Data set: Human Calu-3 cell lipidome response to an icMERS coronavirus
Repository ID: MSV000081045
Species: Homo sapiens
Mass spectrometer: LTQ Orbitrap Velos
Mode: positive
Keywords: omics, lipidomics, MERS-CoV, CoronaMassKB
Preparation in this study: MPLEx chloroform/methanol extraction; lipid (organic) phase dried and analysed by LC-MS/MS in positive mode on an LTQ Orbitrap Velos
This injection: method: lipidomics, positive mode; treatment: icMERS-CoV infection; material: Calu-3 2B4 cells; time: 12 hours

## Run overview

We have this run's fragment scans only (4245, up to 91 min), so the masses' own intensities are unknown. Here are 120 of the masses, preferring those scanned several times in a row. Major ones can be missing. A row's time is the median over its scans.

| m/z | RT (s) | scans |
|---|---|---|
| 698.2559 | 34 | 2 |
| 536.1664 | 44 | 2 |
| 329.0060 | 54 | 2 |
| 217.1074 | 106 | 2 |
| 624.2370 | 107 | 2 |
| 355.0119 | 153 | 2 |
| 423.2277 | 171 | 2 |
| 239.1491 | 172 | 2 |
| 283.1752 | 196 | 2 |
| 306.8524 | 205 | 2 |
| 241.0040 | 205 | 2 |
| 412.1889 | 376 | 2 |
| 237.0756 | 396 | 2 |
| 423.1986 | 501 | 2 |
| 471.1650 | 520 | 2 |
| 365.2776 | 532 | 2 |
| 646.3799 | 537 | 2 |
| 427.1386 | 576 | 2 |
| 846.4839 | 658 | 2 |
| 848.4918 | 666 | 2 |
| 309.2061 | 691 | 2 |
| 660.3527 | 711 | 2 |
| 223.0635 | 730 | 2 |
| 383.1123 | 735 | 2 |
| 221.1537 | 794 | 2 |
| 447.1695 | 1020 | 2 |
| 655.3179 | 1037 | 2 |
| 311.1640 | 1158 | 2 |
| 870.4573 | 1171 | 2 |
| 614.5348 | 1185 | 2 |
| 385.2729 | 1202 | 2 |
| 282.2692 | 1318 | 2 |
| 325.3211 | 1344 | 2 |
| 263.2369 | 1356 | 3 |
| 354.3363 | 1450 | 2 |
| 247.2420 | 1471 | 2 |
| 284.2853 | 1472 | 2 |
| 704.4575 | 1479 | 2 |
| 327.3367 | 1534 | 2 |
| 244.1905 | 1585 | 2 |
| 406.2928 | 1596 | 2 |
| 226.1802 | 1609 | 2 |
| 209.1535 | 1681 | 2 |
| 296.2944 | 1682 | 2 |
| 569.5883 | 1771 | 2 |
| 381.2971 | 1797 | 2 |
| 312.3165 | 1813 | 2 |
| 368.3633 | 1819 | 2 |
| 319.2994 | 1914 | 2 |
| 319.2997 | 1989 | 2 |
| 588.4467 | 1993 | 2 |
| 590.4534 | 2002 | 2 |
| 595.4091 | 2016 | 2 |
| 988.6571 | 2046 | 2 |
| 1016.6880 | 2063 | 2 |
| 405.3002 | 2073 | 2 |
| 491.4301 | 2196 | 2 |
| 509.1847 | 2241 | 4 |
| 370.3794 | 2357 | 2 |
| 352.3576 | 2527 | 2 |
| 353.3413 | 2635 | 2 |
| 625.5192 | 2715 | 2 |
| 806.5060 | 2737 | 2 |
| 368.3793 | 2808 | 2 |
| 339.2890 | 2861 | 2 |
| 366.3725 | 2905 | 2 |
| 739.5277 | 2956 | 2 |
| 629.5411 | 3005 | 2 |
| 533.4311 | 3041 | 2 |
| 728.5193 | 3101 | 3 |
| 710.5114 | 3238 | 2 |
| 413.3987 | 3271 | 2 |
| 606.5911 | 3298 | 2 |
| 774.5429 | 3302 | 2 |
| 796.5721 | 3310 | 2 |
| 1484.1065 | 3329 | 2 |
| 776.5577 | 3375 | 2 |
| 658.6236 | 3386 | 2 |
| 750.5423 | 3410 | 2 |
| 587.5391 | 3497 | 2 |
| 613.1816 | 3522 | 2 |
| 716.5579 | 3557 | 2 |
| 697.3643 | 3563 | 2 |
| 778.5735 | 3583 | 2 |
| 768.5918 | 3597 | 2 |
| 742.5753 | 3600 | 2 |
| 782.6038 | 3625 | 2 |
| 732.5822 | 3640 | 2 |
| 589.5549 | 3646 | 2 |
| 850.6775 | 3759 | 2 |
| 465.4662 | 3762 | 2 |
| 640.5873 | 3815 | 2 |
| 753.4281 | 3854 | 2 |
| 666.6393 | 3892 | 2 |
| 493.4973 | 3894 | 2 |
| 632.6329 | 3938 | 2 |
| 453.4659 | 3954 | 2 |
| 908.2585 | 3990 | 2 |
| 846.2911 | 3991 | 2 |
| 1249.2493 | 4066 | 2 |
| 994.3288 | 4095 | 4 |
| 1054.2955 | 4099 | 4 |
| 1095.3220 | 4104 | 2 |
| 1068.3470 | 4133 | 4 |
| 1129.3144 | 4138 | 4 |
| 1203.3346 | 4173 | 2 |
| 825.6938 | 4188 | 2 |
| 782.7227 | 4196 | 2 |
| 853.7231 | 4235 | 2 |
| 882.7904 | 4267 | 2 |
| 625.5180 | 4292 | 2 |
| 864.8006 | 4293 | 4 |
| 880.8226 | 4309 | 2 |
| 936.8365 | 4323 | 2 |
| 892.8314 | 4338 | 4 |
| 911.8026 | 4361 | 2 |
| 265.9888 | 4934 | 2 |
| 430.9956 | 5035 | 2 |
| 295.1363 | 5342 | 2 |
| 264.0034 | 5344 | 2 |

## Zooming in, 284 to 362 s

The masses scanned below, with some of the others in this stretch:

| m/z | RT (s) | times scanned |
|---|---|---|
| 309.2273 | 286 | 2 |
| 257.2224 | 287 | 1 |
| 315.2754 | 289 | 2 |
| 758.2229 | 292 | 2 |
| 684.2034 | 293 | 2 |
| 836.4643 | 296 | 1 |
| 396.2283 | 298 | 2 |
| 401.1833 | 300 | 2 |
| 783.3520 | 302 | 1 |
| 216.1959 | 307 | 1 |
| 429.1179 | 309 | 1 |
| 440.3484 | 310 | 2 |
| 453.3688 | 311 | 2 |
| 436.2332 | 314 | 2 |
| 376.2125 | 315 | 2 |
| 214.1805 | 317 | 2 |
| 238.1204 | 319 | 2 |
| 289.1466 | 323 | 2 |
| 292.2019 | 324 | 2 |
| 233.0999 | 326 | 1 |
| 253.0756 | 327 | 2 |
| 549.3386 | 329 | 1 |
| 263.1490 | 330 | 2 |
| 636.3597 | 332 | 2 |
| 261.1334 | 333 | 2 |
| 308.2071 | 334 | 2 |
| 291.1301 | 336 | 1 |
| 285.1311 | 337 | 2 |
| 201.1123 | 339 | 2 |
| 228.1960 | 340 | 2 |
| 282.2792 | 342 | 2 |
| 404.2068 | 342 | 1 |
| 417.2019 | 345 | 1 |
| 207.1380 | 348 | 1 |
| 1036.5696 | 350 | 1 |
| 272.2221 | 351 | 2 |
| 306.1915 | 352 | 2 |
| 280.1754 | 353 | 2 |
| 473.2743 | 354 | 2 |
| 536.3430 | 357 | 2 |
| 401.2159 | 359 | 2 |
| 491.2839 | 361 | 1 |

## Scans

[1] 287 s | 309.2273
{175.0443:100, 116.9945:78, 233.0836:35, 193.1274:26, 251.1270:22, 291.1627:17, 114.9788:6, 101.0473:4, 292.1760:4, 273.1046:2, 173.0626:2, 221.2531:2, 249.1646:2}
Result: Composition C15H33O6+; not identified further. A better scan would help confirm this. Some main peaks are unassigned, so the spectrum may be mixed.

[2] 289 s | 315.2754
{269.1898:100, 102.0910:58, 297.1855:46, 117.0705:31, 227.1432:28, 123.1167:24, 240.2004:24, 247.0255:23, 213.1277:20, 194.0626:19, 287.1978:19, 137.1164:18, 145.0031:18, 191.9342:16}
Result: By mass alone: 123.1167 C9H15+.

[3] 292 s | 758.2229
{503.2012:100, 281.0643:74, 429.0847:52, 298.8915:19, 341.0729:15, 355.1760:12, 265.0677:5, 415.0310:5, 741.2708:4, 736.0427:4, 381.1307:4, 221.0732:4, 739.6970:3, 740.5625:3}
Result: Reads as siloxane background ion. A better scan would help confirm this. Confidence 0.93.

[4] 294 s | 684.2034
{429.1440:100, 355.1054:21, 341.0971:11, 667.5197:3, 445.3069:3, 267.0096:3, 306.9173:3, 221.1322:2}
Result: Reads as siloxane background ion. A better scan would help confirm this. Confidence 0.93.

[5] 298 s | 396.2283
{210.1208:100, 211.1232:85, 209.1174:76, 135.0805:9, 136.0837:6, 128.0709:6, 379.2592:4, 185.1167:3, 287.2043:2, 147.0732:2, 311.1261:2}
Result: By mass alone: 135.0805 C9H11O+, 128.0709 C6H10NO2+.

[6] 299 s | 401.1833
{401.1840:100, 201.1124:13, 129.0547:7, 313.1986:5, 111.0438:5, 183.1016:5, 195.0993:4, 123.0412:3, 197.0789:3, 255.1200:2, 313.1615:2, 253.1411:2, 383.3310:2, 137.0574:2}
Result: By mass alone: 129.0547 C6H9O3+, 111.0438 C6H7O2+.

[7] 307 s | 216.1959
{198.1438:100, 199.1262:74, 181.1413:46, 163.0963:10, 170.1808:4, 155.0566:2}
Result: Best ion formula, uncertain: C12H26NO2+. Some main peaks are unassigned, so the spectrum may be mixed.

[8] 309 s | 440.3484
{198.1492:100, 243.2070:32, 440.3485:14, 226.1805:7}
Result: Best ion formula, uncertain: C24H46N3O4+. Confidence 0.81.
Peak assignments: 198.1492 C11H20NO2+ | 226.1805 C13H24NO2+ | 243.2070 C13H27N2O2+ | 440.3485 C24H46N3O4+ (precursor)

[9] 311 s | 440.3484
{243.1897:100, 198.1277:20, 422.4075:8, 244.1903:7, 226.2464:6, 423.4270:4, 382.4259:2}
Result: Best ion formula, uncertain: C24H46N3O4+. A better scan would help confirm this. Some main peaks are unassigned, so the spectrum may be mixed.

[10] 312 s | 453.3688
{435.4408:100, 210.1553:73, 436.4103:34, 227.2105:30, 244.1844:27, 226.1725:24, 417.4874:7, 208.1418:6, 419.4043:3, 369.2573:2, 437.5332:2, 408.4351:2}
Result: Best ion formula, uncertain: C26H49N2O4+. A better scan would help confirm this. Some main peaks are unassigned, so the spectrum may be mixed.

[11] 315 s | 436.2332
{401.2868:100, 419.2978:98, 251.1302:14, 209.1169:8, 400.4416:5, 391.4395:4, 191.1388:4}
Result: Composition C23H34NO7+; not identified further. A better scan would help confirm this. Some main peaks are unassigned, so the spectrum may be mixed.

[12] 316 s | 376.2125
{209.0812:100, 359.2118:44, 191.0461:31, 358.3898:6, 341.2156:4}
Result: Likely Bisphenol A (2,3-dihydroxypropyl) glycidyl ether, CC(C)(c1ccc(OCC(O)CO)cc1)c1ccc(OCC2CO2)cc1 (C21H26O5, [M+NH4]+). Confidence 0.82. Class: Benzene and substituted derivatives. A better scan would help confirm this.
Structure candidates for C21H26O5 [M+NH4]+, most likely first: Bisphenol A (2,3-dihydroxypropyl) glycidyl ether, CC(C)(c1ccc(OCC(O)CO)cc1)c1ccc(OCC2CO2)cc1 82% | none of these 18%
Peak assignments: 209.0812 C11H13O4+

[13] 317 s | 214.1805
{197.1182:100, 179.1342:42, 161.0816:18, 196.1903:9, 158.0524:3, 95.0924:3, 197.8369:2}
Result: Composition C12H24NO2+; not identified further. A better scan would help confirm this. Some main peaks are unassigned, so the spectrum may be mixed.

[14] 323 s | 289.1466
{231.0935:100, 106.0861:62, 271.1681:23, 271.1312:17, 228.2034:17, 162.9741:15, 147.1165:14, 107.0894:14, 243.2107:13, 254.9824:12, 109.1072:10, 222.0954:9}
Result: By mass alone: 147.1165 C11H15+, 106.0861 C4H12NO2+.

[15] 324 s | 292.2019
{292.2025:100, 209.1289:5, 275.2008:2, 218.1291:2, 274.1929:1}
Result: Ion C16H26N3O2+, likely [M+H]+ of C16H25N3O2; structure open. Confidence 0.82.
Peak assignments: 209.1289 C11H17N2O2+ (C5H9N lost) | 218.1291 C12H16N3O+ (C4H10O lost) | 292.2025 C16H26N3O2+ (precursor)

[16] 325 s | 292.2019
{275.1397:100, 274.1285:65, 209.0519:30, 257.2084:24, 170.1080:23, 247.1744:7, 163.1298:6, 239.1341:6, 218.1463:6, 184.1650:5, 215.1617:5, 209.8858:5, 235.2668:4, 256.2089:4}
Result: Best ion formula, uncertain: C16H26N3O2+. A better scan would help confirm this.

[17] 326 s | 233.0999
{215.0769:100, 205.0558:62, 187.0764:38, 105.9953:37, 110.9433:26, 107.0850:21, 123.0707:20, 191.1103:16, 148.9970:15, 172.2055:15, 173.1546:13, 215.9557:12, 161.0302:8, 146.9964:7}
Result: By mass alone: 107.0850 C8H11+.

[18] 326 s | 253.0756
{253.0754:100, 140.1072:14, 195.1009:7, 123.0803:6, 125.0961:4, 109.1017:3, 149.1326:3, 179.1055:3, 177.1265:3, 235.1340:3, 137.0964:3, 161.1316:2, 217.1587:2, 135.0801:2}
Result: By mass alone: 137.0964 C9H13O+, 125.0961 C8H13O+, 123.0803 C8H11O+, 109.1017 C8H13+.

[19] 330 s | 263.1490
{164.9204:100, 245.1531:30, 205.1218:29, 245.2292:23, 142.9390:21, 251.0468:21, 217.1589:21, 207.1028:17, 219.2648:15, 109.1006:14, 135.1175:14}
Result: By mass alone: 135.1175 C10H15+, 109.1006 C8H13+.

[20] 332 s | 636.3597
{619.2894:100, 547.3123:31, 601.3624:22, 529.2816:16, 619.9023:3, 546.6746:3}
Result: Composition C30H54NO13+; not identified further. A better scan would help confirm this. Some main peaks are unassigned, so the spectrum may be mixed.

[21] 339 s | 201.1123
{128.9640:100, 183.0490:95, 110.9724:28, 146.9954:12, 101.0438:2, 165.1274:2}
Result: Composition C10H17O4+; not identified further. A better scan would help confirm this. Some main peaks are unassigned, so the spectrum may be mixed.

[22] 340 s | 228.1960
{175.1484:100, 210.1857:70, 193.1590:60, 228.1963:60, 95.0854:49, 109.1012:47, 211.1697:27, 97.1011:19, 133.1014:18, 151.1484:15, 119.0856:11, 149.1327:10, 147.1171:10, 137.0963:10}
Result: Composition C13H26NO2+; not identified further. Confidence 1.00. Class: Fatty Acyls.
Peak assignments: 95.0854 C7H11+ | 97.1011 C7H13+ | 109.1012 C8H13+ | 119.0856 C9H11+ | 133.1014 C10H13+ | 147.1171 C11H15+ | 149.1327 C11H17+ | 151.1484 C11H19+ (C2H7NO2 lost) | 175.1484 C13H19+ (2 H2O + NH3 lost) | 193.1590 C13H21O+ (H2O + NH3 lost) | 210.1857 C13H24NO+ (H2O lost) | 211.1697 C13H23O2+ (NH3 lost) | 228.1963 C13H26NO2+ (precursor)

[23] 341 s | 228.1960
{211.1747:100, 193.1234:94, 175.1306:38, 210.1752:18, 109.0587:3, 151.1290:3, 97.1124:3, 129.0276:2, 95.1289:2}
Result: Best ion formula, uncertain: C13H26NO2+. Some main peaks are unassigned, so the spectrum may be mixed.

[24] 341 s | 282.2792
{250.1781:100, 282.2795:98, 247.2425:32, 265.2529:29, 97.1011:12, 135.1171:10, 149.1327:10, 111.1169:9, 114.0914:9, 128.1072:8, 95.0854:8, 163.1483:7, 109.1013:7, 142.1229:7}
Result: Composition C18H36NO+; not identified further.

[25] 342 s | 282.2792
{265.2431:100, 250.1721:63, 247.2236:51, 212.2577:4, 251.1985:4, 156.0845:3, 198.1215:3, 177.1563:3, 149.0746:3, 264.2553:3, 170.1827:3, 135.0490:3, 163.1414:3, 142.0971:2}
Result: Best ion formula, uncertain: C18H36NO+. Some main peaks are unassigned, so the spectrum may be mixed.

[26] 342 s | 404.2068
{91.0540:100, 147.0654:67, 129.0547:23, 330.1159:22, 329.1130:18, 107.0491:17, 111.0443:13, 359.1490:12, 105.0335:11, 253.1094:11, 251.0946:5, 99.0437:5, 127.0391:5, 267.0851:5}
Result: Composition C22H30NO6+; not identified further. Confidence 0.94.
Peak assignments: 91.0540 C7H7+ | 99.0437 C5H7O2+ | 105.0335 C7H5O+ | 107.0491 C7H7O+ | 111.0443 C6H7O2+ | 127.0391 C6H7O3+ | 129.0547 C6H9O3+ | 147.0654 C6H11O4+ | 253.1094 C16H15NO2+• | 359.1490 C20H23O6+ (C2H7N lost)

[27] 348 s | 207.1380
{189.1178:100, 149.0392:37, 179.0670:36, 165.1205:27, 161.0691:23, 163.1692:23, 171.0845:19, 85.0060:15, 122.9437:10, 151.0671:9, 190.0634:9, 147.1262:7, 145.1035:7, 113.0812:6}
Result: Composition C13H19O2+; not identified further. A better scan would help confirm this. Some main peaks are unassigned, so the spectrum may be mixed.

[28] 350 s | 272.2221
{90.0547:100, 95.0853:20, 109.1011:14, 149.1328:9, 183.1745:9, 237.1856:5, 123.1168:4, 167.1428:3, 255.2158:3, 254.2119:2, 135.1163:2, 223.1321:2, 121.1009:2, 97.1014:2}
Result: Likely 2-(dodecanoylamino)propanoic acid, CCCCCCCCCCCC(=O)NC(C)C(=O)O or a close isomer (C15H29NO3, [M+H]+). Confidence 0.79. Class: Carboxylic acids and derivatives.
Structure candidates for C15H29NO3 [M+H]+, most likely first: 2-(dodecanoylamino)propanoic acid, CCCCCCCCCCCC(=O)NC(C)C(=O)O 20% | N-Dodecanoyl-N-methylglycine, CCCCCCCCCCCC(=O)N(C)CC(=O)O 17% | none of these 63%
Peak assignments: 90.0547 C3H8NO2+ | 95.0853 C7H11+ | 109.1011 C8H13+ | 123.1168 C9H15+ | 149.1328 C11H17+ | 183.1745 C12H23O+ (C3H7NO2 lost) | 237.1856 C15H25O2+ (H2O + NH3 lost)

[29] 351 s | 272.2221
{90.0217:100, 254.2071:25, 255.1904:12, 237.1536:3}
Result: Best ion formula, uncertain: C15H30NO3+. Some main peaks are unassigned, so the spectrum may be mixed.

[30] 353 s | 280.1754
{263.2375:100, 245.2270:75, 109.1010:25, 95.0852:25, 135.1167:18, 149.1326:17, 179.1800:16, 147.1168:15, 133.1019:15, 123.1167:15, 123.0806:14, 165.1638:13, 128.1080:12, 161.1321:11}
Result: Unassigned.

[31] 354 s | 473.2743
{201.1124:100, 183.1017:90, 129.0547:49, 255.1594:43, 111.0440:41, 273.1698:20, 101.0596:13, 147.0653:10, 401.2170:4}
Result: Ranked ion formulas (unconfirmed): C24H41O9+ 0.90. If C24H41O9+: assigned ions: 273.1698 C14H25O5+, 255.1594 C14H23O4+, 201.1124 C10H17O4+, 183.1017 C10H15O3+, 147.0653 C6H11O4+, 129.0547 C6H9O3+, 111.0440 C6H7O2+, 101.0596 C5H9O2+.

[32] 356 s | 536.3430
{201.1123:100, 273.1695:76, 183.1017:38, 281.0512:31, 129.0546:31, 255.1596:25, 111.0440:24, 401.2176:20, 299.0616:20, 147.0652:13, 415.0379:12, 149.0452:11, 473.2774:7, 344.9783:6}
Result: By mass alone: 147.0652 C6H11O4+, 129.0546 C6H9O3+, 111.0440 C6H7O2+.

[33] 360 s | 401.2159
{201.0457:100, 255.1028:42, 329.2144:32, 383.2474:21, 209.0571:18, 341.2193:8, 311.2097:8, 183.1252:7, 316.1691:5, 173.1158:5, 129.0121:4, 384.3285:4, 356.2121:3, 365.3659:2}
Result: Composition C20H33O8+; not identified further. A better scan would help confirm this. Some main peaks are unassigned, so the spectrum may be mixed.

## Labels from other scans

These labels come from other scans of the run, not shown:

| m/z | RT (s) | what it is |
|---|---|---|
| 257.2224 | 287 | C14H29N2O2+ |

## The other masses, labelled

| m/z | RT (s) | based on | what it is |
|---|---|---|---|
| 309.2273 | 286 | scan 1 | probably C15H33O6+ (the spectrum may be mixed) |
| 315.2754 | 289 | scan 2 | unknown |
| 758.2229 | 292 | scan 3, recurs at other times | probably a siloxane background ion (perhaps background, or a peak's tail) |
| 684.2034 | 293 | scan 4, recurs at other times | probably a siloxane background ion (perhaps background, or a peak's tail) |
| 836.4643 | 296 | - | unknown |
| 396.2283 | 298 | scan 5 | unknown |
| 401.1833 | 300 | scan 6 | unknown |
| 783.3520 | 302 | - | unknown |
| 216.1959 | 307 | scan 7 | tentatively C12H26NO2+ (the spectrum may be mixed) |
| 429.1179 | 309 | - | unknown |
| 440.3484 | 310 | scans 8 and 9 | tentatively C24H46N3O4+ |
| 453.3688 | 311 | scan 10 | tentatively C26H49N2O4+ (the spectrum may be mixed) |
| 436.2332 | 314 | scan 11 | probably C23H34NO7+ (the spectrum may be mixed) |
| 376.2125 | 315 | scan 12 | likely Bisphenol A (2,3-dihydroxypropyl) glycidyl ether, C21H26O5 [M+NH4]+, usually a lab contaminant |
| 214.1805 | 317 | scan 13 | probably C12H24NO2+ (the spectrum may be mixed) |
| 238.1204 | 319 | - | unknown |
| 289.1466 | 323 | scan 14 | unknown |
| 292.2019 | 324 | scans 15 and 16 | probably C16H25N3O2 [M+H]+ |
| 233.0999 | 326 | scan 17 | unknown |
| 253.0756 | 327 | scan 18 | unknown |
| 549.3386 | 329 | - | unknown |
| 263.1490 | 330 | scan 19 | unknown |
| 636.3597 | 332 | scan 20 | probably C30H54NO13+ (the spectrum may be mixed) |
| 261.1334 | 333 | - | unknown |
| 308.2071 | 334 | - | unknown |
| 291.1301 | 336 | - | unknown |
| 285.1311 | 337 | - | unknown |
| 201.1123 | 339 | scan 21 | probably C10H17O4+ (the spectrum may be mixed) |
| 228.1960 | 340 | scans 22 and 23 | C13H26NO2+ |
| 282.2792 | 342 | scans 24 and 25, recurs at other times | probably C18H36NO+ (perhaps background, or a peak's tail) |
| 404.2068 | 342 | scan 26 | C22H30NO6+ |
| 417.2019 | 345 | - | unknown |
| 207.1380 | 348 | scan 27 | probably C13H19O2+ (the spectrum may be mixed) |
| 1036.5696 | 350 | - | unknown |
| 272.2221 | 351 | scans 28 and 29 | likely 2-(dodecanoylamino)propanoic acid or an isomer, C15H29NO3 [M+H]+ |
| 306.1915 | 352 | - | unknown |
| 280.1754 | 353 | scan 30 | unknown |
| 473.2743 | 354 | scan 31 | unknown |
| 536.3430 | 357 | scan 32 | unknown |
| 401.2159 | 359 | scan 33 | probably C20H33O8+ (the spectrum may be mixed) |
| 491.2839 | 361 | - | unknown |